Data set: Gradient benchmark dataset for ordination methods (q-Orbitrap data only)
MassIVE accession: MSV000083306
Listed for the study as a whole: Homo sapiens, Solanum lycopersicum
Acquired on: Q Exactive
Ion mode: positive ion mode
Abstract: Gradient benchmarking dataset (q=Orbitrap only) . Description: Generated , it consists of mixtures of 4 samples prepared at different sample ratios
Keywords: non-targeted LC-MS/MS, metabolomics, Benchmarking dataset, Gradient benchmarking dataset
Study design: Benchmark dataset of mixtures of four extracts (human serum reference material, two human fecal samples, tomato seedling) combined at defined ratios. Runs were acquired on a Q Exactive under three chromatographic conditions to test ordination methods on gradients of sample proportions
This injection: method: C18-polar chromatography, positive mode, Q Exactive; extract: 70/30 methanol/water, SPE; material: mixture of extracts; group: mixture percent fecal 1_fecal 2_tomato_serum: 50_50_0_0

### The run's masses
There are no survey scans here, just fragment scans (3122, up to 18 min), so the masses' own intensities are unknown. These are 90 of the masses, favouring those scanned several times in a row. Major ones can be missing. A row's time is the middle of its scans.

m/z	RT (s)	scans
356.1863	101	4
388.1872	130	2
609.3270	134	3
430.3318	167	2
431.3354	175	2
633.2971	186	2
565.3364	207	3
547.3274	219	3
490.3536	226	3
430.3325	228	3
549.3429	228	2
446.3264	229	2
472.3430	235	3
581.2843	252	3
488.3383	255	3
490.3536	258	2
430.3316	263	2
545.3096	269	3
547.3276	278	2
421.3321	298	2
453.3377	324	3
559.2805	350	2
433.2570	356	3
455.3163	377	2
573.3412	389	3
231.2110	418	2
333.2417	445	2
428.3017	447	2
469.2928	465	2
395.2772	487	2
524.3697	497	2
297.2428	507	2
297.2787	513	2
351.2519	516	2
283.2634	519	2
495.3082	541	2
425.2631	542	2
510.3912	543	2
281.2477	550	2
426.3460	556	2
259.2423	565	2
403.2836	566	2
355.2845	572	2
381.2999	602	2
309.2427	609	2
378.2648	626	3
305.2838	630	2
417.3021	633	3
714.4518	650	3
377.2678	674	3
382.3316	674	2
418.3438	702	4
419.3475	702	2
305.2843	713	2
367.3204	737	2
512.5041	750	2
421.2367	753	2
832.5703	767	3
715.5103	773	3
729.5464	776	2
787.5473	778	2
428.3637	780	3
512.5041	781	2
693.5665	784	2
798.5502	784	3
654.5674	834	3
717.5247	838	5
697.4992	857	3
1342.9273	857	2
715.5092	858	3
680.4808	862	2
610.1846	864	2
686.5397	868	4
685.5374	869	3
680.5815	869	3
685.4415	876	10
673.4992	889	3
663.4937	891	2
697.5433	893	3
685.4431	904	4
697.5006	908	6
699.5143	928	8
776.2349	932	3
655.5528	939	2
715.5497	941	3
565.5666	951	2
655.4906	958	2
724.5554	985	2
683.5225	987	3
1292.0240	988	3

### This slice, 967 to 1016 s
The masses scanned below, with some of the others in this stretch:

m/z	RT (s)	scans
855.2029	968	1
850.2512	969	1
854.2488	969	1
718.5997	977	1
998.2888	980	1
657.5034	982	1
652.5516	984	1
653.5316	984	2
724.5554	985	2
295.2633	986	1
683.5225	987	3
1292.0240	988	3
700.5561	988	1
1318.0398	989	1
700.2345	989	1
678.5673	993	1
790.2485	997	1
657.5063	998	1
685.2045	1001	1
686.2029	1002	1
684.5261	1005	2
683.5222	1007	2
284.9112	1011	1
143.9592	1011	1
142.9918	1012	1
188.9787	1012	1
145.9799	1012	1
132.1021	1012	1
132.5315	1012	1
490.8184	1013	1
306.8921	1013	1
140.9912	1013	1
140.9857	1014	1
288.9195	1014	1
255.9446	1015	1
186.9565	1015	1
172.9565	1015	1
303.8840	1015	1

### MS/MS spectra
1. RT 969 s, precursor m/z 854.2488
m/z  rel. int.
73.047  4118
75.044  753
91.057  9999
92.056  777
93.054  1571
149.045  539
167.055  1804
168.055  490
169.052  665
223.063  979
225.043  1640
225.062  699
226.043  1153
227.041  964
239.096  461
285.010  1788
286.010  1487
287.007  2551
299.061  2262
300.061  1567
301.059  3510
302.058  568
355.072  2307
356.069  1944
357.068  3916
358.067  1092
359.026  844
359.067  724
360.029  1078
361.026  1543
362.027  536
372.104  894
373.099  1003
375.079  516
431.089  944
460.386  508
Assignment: Small ions: 93.054 C3H9O3+, 75.044 C3H7O2+. No formula scored well. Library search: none.

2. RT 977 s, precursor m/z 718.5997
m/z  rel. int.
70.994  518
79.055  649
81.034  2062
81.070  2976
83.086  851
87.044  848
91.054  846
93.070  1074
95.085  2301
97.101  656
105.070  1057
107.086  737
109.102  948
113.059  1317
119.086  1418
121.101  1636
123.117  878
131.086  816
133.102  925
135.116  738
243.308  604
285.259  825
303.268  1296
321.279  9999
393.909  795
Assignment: Candidate ion formulas, none certain: C44H80NO6+ 0.67. If right, neutral C44H76O6, [M+NH4]+. Under C44H80NO6+: assigned ions: 321.279 C21H37O2+, 303.268 C21H35O+, 285.259 C21H33+, 133.102 C10H13+, 131.086 C10H11+, 123.117 C9H15+, 119.086 C9H11+, 113.059 C6H9O2+, 109.102 C8H13+, 107.086 C8H11+, 105.070 C8H9+, 97.101 C7H13+, 95.085 C7H11+, 93.070 C7H9+, 91.054 C7H7+, 87.044 C4H7O2+, 83.086 C6H11+, 81.070 C6H9+, 81.034 C5H5O+, 79.055 C6H7+. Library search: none.

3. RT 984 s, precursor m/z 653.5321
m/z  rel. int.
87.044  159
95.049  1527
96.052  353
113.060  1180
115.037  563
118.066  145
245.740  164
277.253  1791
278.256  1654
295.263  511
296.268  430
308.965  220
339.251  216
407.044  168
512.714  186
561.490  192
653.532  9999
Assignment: Small ions: 113.060 C6H9O2+, 95.049 C6H7O+, 87.044 C4H7O2+. No formula scored well. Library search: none.

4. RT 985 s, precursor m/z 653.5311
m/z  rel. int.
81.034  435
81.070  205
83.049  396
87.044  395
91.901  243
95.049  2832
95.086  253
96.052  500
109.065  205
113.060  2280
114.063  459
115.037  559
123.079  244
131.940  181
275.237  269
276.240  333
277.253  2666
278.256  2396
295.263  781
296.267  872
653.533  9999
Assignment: Small ions: 113.060 C6H9O2+, 109.065 C7H9O+, 95.086 C7H11+, 95.049 C6H7O+, 87.044 C4H7O2+, 83.049 C5H7O+, 81.070 C6H9+, 81.034 C5H5O+. No formula scored well. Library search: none.

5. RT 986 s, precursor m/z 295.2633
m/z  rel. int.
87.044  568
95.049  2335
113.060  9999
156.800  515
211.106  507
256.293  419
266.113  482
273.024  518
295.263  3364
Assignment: Ion C19H35O2+, likely [M+H]+ of C19H34O2; structure open.
Peaks: 295.263 C19H35O2+ (precursor) | 113.060 C6H9O2+ | 95.049 C6H7O+ | 87.044 C4H7O2+

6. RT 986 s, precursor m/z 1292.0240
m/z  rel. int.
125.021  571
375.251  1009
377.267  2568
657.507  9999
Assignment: Ion formula probably C78H140NaO12+. Another ion of the same compound would help confirm this. Much of the strong signal is not assigned to this ion.

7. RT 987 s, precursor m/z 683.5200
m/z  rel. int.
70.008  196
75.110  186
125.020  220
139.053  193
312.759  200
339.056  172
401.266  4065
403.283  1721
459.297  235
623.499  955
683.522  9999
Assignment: Ion C41H72NaO6+, likely [M+Na]+ of C41H72O6; structure open.
Peaks: 683.522 C41H72NaO6+ (precursor) | 403.283 C23H40NaO4+ | 401.266 C23H38NaO4+ | 125.020 C4H6NaO3+

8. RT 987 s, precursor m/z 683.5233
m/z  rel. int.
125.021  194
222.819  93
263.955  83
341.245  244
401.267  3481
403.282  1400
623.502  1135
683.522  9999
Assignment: Ion C41H72NaO6+, likely [M+Na]+ of C41H72O6; structure open.
Peaks: 683.522 C41H72NaO6+ (precursor) | 623.502 C39H68NaO4+ (C2H4O2 lost) | 403.282 C23H40NaO4+ | 401.267 C23H38NaO4+ | 341.245 C21H34NaO2+ | 125.021 C4H6NaO3+

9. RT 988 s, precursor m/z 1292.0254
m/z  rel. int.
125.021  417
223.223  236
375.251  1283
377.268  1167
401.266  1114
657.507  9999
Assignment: Ion formula probably C78H140NaO12+. Another ion of the same compound would help confirm this. Much of the strong signal is not assigned to this ion.

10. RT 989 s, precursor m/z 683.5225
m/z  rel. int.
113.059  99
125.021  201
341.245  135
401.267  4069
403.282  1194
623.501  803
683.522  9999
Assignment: Ion C41H72NaO6+, likely [M+Na]+ of C41H72O6; structure open.
Peaks: 683.522 C41H72NaO6+ (precursor) | 623.501 C39H68NaO4+ (C2H4O2 lost) | 403.282 C23H40NaO4+ | 401.267 C23H38NaO4+ | 125.021 C4H6NaO3+

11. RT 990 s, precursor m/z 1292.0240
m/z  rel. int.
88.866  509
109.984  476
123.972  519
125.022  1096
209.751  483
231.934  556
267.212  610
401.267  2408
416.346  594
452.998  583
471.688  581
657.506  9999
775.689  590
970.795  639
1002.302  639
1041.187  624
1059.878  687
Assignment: Ion formula probably C78H140NaO12+. Another ion of the same compound would help confirm this. Much of the strong signal is not assigned to this ion.

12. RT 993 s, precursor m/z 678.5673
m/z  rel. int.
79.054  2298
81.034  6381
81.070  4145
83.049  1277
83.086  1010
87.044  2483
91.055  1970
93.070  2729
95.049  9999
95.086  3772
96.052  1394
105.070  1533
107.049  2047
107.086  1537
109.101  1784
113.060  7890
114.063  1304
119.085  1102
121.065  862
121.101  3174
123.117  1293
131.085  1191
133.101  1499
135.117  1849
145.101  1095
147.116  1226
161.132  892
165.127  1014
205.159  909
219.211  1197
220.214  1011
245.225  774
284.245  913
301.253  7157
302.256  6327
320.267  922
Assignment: Ion formula probably C41H76NO6+. The call may need more than this one scan.
Peaks: 301.253 C21H33O+ | 245.225 C18H29+ | 219.211 C16H27+ | 205.159 C14H21O+ | 165.127 C11H17O+ | 161.132 C12H17+ | 147.116 C11H15+ | 145.101 C11H13+ | 133.101 C10H13+ | 131.085 C10H11+ | 123.117 C9H15+ | 121.065 C8H9O+ | 119.085 C9H11+ | 113.060 C6H9O2+ | 109.101 C8H13+ | 107.086 C8H11+ | 107.049 C7H7O+ | 105.070 C8H9+ | 95.086 C7H11+ | 95.049 C6H7O+ | 93.070 C7H9+ | 91.055 C7H7+ | 87.044 C4H7O2+ | 83.086 C6H11+ | 83.049 C5H7O+ | 81.070 C6H9+ | 81.034 C5H5O+ | 79.054 C6H7+

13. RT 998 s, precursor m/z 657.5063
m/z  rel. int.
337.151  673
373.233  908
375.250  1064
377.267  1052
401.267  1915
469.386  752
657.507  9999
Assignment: Ion formula probably C39H70NaO6+.
Peaks: 657.507 C39H70NaO6+ (precursor) | 469.386 C26H54NaO5+ | 401.267 C23H38NaO4+ | 377.267 C21H38NaO4+ | 375.250 C21H36NaO4+

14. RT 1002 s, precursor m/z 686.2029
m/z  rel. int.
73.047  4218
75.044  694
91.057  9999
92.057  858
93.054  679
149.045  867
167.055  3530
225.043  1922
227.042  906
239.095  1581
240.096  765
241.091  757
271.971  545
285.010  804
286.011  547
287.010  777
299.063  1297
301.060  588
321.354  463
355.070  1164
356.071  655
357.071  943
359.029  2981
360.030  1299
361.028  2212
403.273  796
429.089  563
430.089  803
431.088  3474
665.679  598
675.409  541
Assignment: Reads as siloxane background ion.

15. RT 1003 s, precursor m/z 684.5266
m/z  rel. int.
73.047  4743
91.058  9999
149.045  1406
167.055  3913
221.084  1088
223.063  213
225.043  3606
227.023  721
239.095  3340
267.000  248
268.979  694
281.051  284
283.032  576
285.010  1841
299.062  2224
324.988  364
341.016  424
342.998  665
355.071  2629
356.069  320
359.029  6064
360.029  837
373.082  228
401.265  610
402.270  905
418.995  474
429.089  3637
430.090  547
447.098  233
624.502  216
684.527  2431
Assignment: Reads as siloxane background ion.

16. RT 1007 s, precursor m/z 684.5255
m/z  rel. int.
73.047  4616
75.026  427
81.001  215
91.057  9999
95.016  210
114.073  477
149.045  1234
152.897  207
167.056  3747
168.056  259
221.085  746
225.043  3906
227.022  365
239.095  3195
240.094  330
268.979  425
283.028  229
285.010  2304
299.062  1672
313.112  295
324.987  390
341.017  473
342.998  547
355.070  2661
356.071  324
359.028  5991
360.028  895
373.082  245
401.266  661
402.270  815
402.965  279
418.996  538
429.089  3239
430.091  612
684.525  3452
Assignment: Reads as siloxane background ion.

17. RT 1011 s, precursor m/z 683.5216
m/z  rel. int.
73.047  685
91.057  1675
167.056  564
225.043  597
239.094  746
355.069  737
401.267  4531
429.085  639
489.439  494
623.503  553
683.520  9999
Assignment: Reads as siloxane background ion. A better scan would help confirm this.

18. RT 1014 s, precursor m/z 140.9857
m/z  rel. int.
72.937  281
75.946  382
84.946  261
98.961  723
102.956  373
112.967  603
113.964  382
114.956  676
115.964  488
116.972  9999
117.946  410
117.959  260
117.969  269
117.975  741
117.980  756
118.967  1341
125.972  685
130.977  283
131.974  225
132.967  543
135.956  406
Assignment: Reads as inorganic or metal-containing ion.

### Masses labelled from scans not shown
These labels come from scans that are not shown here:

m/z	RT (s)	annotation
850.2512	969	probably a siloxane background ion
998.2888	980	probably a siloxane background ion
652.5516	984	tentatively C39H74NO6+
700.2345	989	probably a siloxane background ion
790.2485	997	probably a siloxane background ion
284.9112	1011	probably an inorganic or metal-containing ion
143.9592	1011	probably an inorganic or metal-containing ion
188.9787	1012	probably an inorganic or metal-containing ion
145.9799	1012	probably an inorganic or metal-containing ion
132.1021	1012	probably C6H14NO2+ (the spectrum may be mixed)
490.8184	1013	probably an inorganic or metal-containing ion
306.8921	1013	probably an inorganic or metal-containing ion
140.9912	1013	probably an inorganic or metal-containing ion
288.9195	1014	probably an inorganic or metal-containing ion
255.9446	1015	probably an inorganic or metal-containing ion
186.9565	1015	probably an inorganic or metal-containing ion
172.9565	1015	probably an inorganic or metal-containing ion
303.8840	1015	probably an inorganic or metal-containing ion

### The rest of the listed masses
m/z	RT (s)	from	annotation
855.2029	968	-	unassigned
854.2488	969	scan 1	unassigned
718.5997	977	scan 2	unassigned
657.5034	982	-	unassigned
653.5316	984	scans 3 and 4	unassigned
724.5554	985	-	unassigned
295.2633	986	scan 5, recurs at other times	probably C19H34O2 [M+H]+ (perhaps background, or a peak's tail)
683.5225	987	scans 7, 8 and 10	probably C41H72O6 [M+Na]+
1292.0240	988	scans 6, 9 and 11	tentatively C78H140NaO12+ (the spectrum may be mixed)
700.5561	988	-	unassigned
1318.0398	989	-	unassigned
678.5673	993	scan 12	tentatively C41H76NO6+
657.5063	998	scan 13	tentatively C39H70NaO6+
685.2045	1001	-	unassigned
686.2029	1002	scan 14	probably a siloxane background ion
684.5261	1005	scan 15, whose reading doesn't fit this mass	unassigned
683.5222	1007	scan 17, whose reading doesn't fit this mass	unassigned
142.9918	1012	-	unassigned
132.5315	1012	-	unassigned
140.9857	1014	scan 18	probably an inorganic or metal-containing ion